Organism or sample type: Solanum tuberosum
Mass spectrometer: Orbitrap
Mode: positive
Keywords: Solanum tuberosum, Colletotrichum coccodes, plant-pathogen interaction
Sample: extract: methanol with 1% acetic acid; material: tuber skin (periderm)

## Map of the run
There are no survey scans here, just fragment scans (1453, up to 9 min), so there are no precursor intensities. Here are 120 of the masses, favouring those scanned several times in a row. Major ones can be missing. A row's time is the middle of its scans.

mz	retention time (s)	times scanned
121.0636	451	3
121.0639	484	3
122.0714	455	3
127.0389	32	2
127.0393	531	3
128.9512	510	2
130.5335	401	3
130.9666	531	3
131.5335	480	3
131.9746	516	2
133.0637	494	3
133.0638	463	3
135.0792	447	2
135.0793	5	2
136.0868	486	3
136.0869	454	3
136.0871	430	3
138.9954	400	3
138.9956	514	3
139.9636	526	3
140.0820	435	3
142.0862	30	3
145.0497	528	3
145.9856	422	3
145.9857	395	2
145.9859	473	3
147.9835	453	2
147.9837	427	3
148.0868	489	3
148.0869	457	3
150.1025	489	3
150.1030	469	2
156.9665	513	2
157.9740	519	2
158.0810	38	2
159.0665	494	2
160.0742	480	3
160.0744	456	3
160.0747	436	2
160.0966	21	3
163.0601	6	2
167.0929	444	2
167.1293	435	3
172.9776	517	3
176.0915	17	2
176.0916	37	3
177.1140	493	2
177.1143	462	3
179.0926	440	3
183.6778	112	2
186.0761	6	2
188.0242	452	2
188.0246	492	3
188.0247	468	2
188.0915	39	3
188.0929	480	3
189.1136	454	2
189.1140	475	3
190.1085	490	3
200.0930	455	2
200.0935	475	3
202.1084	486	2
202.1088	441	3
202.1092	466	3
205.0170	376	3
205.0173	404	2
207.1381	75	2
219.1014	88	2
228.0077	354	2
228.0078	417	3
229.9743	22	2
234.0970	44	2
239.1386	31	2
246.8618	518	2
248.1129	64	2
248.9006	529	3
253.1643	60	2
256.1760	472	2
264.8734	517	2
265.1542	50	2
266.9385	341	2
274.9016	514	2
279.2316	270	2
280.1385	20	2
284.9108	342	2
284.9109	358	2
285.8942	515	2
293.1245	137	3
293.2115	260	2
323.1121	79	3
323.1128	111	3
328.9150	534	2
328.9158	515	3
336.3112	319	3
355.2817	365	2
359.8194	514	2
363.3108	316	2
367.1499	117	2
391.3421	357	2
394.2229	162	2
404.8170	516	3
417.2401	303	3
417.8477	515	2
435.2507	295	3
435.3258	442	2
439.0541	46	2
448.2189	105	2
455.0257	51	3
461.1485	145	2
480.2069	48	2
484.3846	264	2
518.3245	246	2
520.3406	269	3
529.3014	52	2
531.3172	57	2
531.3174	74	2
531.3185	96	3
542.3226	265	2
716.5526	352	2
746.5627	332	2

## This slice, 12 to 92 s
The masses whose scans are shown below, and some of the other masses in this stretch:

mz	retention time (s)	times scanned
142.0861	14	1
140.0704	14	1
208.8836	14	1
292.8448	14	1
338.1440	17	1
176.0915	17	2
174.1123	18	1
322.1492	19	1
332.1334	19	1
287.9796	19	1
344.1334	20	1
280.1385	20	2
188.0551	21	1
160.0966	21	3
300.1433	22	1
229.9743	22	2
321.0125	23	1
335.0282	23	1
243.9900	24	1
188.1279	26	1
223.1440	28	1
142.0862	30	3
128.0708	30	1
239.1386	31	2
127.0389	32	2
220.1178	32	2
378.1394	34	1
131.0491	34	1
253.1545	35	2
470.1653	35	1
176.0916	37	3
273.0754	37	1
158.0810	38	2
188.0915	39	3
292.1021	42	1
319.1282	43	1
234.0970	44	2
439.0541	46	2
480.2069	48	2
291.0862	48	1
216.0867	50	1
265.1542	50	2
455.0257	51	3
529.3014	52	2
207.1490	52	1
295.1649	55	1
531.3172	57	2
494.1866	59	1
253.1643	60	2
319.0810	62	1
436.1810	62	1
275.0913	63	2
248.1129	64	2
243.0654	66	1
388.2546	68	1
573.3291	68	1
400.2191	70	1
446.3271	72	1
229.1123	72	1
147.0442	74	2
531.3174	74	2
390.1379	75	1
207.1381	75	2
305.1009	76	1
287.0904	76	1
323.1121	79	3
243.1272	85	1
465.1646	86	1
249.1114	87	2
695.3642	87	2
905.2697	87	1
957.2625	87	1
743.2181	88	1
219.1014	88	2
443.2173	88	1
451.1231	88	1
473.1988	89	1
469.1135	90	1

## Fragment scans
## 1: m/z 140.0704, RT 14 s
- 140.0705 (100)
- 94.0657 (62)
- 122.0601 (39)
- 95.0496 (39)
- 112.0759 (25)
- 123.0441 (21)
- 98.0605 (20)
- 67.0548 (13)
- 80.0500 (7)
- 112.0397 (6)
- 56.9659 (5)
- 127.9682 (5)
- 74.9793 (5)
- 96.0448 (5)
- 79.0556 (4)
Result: Assigned ions: 123.0441 C7H7O2+, 122.0601 C7H8NO+, 112.0759 C6H10NO+, 98.0605 C5H8NO+, 95.0496 C6H7O+, 94.0657 C6H8N+. Composition C7H10NO2+; not identified further.

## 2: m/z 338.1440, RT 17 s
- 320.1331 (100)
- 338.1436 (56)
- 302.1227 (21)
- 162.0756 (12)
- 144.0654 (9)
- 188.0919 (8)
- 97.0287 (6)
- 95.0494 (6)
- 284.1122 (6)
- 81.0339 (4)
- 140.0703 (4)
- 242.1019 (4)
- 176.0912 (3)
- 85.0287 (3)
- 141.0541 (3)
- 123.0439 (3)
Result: Ion C13H24NO9+, likely [M+H]+ of C13H23NO9; structure open. Class: Organooxygen compounds.
Candidates for C13H23NO9 [M+H]+, with the chance of each:
- O=CC(NC1C=C(CO)C(O)C(O)C1O)C(O)C(O)C(O)CO: 0.09
- OCC1=CC(NC2C(O)C(O)COC2(O)CO)C(O)C(O)C1O: 0.04
- OCC1=CC(NC2OC(CO)C(O)C(O)C2O)C(O)C(O)C1O (in silico): 0.04
- OCC1=CC(NCC2OC(O)C(O)C(O)C2O)C(O)C(O)C1O (in silico): 0.03
- something else: 0.80

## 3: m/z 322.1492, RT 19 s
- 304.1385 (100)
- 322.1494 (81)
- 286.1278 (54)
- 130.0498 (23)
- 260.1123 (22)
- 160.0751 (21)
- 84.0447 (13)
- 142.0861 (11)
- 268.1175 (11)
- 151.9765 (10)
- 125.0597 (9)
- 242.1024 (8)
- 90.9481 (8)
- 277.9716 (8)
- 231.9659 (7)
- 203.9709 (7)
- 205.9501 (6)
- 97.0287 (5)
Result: Peaks explained: 304.1385 C13H22NO7+, 286.1278 C13H20NO6+, 260.1123 C11H18NO6+, 130.0498 C5H8NO3+. Tentative composition C13H24NO8+.

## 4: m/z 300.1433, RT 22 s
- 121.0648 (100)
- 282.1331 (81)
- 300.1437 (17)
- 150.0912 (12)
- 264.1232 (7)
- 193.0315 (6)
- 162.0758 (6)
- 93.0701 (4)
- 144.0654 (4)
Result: Fragments: 282.1331 C14H20NO5+, 264.1232 C14H18NO4+, 150.0912 C9H12NO+, 121.0648 C8H9O+. Ion C14H22NO6+, likely [M+H]+ of C14H21NO6; structure open.
Candidates for C14H21NO6 [M+H]+, with the chance of each:
- Oc1ccc(CCNCC2(O)OCC(O)C(O)C2O)cc1 (in silico): 0.06
- OCC1OC(O)(CNCCc2ccc(O)cc2)C(O)C1O (in silico): 0.05
- something else: 0.89

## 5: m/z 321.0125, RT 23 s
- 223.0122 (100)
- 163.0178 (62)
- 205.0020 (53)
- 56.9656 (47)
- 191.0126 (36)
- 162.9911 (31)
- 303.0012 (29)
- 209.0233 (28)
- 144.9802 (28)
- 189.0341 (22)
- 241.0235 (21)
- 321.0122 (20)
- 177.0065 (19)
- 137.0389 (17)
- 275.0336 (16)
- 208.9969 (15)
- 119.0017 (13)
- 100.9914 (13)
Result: Likely calcium adduct ion: CaC9H13O10+.

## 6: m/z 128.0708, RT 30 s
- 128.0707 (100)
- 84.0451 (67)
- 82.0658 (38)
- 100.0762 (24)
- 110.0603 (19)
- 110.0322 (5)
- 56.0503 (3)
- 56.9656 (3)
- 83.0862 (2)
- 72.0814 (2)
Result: Fragments: 110.0603 C6H8NO+, 100.0762 C5H10NO+, 84.0451 C4H6NO+, 82.0658 C5H8N+. Level 3: related to the [M+H-H2O]+ ion of 5-aminopentanoate, NCCCCC(=O)O, with +CO (+27.9949 Da). That gives C6H10NO2+. The scaffold is a hypothesis.

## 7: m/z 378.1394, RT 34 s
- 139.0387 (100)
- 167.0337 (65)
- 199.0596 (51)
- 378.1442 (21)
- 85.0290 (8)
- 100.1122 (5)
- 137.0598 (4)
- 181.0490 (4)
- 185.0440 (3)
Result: Assigned product ions: 199.0596 C9H11O5+, 167.0337 C8H7O4+, 139.0387 C7H7O3+. Tentative composition C15H24NO10+.

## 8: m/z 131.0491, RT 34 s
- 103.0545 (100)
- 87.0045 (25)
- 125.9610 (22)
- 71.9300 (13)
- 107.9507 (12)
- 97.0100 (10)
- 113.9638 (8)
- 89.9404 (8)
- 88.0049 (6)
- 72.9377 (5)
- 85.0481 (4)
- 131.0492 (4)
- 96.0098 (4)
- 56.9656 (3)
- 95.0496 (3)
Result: Composition C9H7O+; not identified further.
Candidates for C9H8O2 [M+H-H2O]+, with the chance of each:
- Cinnamic acid, O=C(O)C=Cc1ccccc1: 0.36
- something else: 0.64

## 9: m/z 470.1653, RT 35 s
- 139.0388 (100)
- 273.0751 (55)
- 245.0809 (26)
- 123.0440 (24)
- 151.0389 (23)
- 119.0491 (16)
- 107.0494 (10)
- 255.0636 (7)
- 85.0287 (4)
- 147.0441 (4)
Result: Fragment formulas: 273.0751 C15H13O5+, 139.0388 C7H7O3+. Ion C21H28NO11+, likely [M+NH4]+ of C21H24O11; structure open.

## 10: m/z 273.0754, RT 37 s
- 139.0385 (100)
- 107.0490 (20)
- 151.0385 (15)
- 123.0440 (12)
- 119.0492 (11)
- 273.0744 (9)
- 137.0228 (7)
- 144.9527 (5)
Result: Fragment formulas: 151.0385 C8H7O3+, 139.0385 C7H7O3+, 137.0228 C7H5O3+, 123.0440 C7H7O2+, 119.0492 C8H7O+, 107.0490 C7H7O+. Composition C15H13O5+; not identified further.

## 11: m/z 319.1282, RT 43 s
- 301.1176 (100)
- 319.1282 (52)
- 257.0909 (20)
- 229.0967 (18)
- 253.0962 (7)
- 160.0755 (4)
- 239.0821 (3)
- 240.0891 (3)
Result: Ion C16H19N2O5+, likely [M+H]+ of C16H18N2O5; structure open.

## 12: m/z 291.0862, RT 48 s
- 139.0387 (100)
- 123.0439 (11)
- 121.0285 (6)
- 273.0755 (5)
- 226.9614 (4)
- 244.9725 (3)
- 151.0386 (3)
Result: Peaks explained: 139.0387 C7H7O3+, 123.0439 C7H7O2+. Composition C15H15O6+; not identified further. Class: Flavonoids.

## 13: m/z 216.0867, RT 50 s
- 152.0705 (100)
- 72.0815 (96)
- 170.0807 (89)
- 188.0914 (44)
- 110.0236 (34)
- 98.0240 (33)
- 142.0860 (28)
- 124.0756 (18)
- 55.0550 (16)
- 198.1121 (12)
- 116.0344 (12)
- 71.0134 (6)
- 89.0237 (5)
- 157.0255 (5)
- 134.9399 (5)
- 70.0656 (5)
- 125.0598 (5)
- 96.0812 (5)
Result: Fragments: 170.0807 C8H12NO3+, 152.0705 C8H10NO2+, 72.0815 C4H10N+. Composition C9H14NO5+; not identified further. Class: Carboxylic acids and derivatives.

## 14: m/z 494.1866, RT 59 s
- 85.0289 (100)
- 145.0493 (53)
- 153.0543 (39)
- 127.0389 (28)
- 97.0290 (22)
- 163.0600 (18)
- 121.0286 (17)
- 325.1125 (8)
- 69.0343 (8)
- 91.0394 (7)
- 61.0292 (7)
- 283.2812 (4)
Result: Ion C20H32NO13+, likely [M+NH4]+ of C20H28O13; structure open.
Candidates for C20H28O13 [M+NH4]+, with the chance of each:
- COC(=O)c1ccc(OC2OC(CO)C(O)C(O)C2OC2OC(CO)C(O)C(O)C2O)cc1: 0.09
- COC(=O)c1ccc(OC2OC(CO)C(OC3OC(CO)C(O)C(O)C3O)C(O)C2O)cc1: 0.07
- COC(=O)c1ccccc1OC1OC(COC2OC(CO)C(O)C(O)C2O)C(O)C(O)C1O (in silico): 0.07
- COC(=O)c1ccccc1OC1OC(CO)C(O)C(O)C1OC1OC(CO)C(O)C(O)C1O: 0.04
- COC(=O)c1ccccc1OC1OC(CO)C(OC2OC(CO)C(O)C(O)C2O)C(O)C1O: 0.03
- something else: 0.70

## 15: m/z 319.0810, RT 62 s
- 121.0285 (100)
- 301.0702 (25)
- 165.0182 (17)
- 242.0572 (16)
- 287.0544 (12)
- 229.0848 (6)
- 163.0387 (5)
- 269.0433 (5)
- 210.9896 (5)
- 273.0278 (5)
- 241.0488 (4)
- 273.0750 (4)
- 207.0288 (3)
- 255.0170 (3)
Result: Precursor loses H2O to 301.0702, CH4O to 287.0544. Peaks explained: 301.0702 C16H13O6+, 121.0285 C7H5O2+. Ion C16H15O7+, likely [M+H]+ of C16H14O7; structure open.

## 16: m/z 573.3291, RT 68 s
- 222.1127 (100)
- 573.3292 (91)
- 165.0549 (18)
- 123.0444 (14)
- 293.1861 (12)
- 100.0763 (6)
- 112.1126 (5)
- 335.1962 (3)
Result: Fragments: 293.1861 C16H25N2O3+, 222.1127 C12H16NO3+, 165.0549 C9H9O3+, 123.0444 C7H7O2+. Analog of Kukoamine B (NCCCN(CCCCNCCCNC(=O)CCc1ccc(O)c(O)c1)C(=O)CCc1ccc(O)c(O)c1); mass difference +42.0106, +C2H2O. So [M+H]+ of C30H44N4O7. The formula is firmer than the structure.

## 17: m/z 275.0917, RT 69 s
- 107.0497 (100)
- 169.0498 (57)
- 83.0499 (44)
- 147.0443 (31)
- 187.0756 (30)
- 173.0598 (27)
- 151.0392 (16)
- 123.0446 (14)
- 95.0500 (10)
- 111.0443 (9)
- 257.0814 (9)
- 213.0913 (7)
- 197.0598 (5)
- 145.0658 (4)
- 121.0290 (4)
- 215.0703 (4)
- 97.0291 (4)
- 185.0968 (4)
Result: Fragment formulas: 187.0756 C12H11O2+, 173.0598 C11H9O2+, 169.0498 C8H9O4+, 147.0443 C9H7O2+, 107.0497 C7H7O+, 83.0499 C5H7O+. Composition C15H15O5+; not identified further.

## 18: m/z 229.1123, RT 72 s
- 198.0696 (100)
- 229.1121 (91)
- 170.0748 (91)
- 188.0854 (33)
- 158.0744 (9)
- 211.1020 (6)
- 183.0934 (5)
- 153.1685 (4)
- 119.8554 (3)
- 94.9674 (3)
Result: Assigned ions: 198.0696 C8H12N3OS+, 188.0854 C7H14N3OS+, 170.0748 C7H12N3S+. Composition C9H17N4OS+; not identified further.

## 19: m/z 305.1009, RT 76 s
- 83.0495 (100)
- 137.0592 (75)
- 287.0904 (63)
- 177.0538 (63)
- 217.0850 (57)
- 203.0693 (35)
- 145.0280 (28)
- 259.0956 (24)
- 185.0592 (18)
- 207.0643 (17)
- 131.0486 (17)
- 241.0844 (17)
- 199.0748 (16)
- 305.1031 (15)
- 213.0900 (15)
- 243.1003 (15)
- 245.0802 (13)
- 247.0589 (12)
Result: Fragment formulas: 287.0904 C16H15O5+, 137.0592 C8H9O2+, 83.0495 C5H7O+. Composition C16H17O6+; not identified further.

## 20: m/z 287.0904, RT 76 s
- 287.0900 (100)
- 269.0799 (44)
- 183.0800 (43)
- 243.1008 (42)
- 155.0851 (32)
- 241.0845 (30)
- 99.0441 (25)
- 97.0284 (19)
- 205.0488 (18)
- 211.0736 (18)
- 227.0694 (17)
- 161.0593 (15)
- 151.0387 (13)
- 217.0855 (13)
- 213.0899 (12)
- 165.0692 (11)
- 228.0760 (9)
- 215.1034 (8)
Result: Fragment formulas: 269.0799 C16H13O4+, 183.0800 C13H11O+. Tentative composition C16H15O5+.

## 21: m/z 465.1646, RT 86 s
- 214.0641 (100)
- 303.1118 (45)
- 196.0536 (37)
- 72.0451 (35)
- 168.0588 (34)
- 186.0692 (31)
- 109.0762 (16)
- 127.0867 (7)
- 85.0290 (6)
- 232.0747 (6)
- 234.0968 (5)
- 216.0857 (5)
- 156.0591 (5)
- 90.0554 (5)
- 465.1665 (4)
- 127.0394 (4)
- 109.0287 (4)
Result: Precursor loses C6H10O5 to 303.1118. Low-mass fragments fit 127.0867 C6H11N2O+, 109.0762 C6H9N2+, 85.0290 C4H5O2+, 72.0451 C3H6NO+. Candidate ion formulas, none certain: C17H29N4O9S+ 0.22. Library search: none.

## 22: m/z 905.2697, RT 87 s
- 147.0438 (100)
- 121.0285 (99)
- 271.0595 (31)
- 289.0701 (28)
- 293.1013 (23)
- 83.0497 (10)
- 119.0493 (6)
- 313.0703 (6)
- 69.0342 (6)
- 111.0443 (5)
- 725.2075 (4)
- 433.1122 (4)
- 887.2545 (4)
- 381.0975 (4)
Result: Peaks explained: 289.0701 C15H13O6+, 271.0595 C15H11O5+, 147.0438 C9H7O2+, 121.0285 C7H5O2+. Ion C42H49O22+, likely [M+H]+ of C42H48O22; structure open.

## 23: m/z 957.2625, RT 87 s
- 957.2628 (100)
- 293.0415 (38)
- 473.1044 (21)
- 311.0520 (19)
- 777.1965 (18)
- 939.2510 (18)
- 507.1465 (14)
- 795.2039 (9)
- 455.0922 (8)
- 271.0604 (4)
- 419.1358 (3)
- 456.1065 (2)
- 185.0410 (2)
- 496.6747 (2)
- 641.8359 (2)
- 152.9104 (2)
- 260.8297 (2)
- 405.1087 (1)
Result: Precursor loses H2O to 939.2510. Tentative composition C43H50NaO23+. This ion alone may not settle the call.

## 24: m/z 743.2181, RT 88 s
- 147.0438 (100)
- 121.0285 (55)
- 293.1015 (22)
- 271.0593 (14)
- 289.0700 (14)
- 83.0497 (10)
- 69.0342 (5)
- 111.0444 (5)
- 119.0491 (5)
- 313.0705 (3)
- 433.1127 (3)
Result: Assigned ions: 293.1015 C15H17O6+, 147.0438 C9H7O2+, 121.0285 C7H5O2+. Ion C36H39O17+, likely [M+H]+ of C36H38O17; structure open.

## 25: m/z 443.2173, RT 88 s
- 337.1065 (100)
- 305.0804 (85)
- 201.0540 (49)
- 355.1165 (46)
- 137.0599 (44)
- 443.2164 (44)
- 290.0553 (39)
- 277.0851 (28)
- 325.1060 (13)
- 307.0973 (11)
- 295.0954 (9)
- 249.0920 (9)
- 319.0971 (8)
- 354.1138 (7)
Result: Assigned product ions: 355.1165 C20H19O6+, 201.0540 C12H9O3+. Tentative composition C24H31N2O6+.

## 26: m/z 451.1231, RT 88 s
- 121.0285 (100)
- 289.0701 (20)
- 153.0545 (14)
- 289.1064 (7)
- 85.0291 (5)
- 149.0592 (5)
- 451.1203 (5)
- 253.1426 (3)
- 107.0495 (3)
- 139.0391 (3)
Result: Assigned ions: 289.0701 C15H13O6+, 153.0545 C8H9O3+, 121.0285 C7H5O2+. Ion C21H23O11+, likely [M+H]+ of C21H22O11; structure open.

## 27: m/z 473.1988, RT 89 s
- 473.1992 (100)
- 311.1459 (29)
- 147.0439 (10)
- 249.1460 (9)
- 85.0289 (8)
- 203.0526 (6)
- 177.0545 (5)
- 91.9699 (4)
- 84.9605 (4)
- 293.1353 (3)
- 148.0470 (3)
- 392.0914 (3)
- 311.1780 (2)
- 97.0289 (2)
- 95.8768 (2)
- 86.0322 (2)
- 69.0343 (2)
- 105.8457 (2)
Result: Precursor loses C6H10O5 to 311.1459, C6H12O6 to 293.1353. Assigned product ions: 311.1459 C14H24NaO6+, 249.1460 C13H22NaO3+, 203.0526 C6H12NaO6+, 177.0545 C10H9O3+, 147.0439 C9H7O2+, 85.0289 C4H5O2+. Tentative composition C20H34NaO11+.

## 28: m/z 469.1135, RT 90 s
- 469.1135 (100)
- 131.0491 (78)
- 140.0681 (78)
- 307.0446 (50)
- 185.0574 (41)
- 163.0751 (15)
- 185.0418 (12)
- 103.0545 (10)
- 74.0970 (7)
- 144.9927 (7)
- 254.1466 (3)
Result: Low-mass fragments fit 103.0545 C8H7+, 74.0970 C4H12N+. No confident formula. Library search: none.

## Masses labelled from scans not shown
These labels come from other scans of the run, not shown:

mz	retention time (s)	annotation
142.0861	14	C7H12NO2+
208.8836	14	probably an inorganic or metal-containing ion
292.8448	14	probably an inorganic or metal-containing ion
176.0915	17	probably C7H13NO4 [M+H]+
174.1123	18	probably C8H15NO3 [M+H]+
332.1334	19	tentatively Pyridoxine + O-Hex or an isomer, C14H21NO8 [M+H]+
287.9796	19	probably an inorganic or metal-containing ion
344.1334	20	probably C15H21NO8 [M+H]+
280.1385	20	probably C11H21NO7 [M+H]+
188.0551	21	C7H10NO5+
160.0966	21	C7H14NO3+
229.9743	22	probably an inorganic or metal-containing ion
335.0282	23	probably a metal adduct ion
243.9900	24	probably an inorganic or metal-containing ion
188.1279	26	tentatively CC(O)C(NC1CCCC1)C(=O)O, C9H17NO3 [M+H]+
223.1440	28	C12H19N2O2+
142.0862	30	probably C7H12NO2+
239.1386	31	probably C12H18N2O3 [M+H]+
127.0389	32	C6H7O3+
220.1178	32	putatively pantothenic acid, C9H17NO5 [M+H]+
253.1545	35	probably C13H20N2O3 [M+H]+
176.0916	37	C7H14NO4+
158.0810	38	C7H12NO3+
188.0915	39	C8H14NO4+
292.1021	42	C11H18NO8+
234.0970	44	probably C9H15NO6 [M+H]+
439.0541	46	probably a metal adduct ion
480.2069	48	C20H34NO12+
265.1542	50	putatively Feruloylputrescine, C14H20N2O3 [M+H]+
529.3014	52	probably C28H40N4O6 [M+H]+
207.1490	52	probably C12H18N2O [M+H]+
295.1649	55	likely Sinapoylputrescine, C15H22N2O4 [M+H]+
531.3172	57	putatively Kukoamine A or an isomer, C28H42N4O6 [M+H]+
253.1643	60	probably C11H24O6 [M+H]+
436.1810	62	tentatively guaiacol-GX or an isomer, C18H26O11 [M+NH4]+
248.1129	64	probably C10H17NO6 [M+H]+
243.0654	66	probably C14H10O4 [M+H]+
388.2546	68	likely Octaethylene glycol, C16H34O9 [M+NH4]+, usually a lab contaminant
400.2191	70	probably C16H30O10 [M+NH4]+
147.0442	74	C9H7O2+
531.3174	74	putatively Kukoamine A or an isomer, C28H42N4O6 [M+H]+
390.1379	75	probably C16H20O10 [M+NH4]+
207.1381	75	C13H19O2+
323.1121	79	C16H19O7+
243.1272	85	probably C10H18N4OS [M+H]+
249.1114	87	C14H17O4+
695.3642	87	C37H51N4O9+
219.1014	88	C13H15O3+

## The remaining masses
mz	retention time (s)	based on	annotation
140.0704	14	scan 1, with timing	probably [M+H-2H2O]+ of the molecule that gives 176.0915 (C7H13NO4)
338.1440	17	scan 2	probably C13H23NO9 [M+H]+
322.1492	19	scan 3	tentatively C13H24NO8+
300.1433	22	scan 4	probably C14H21NO6 [M+H]+
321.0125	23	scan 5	probably a calcium adduct ion
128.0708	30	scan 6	C6H10NO2+
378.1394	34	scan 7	tentatively C15H24NO10+
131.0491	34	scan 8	C9H7O+
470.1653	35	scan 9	probably C21H24O11 [M+NH4]+
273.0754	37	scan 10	C15H13O5+
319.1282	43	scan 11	probably C16H18N2O5 [M+H]+
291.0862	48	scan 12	C15H15O6+
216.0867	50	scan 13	C9H14NO5+
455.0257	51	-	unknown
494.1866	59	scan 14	probably C20H28O13 [M+NH4]+
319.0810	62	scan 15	probably C16H14O7 [M+H]+
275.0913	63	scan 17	C15H15O5+
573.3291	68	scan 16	probably C30H44N4O7 [M+H]+
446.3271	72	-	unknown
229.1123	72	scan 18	C9H17N4OS+
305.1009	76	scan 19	C16H17O6+
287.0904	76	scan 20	tentatively C16H15O5+
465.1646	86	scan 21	unknown
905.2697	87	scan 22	probably C42H48O22 [M+H]+
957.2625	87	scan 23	tentatively C43H50NaO23+
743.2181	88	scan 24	probably C36H38O17 [M+H]+
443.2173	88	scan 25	tentatively C24H31N2O6+
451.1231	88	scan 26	probably C21H22O11 [M+H]+
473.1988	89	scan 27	tentatively C20H34NaO11+
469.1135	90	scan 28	unknown

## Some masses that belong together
- At 17 s, 2 masses probably come from one molecule, C7H13NO4: 176.0915 [M+H]+ and 140.0704 [M+H-2H2O]+.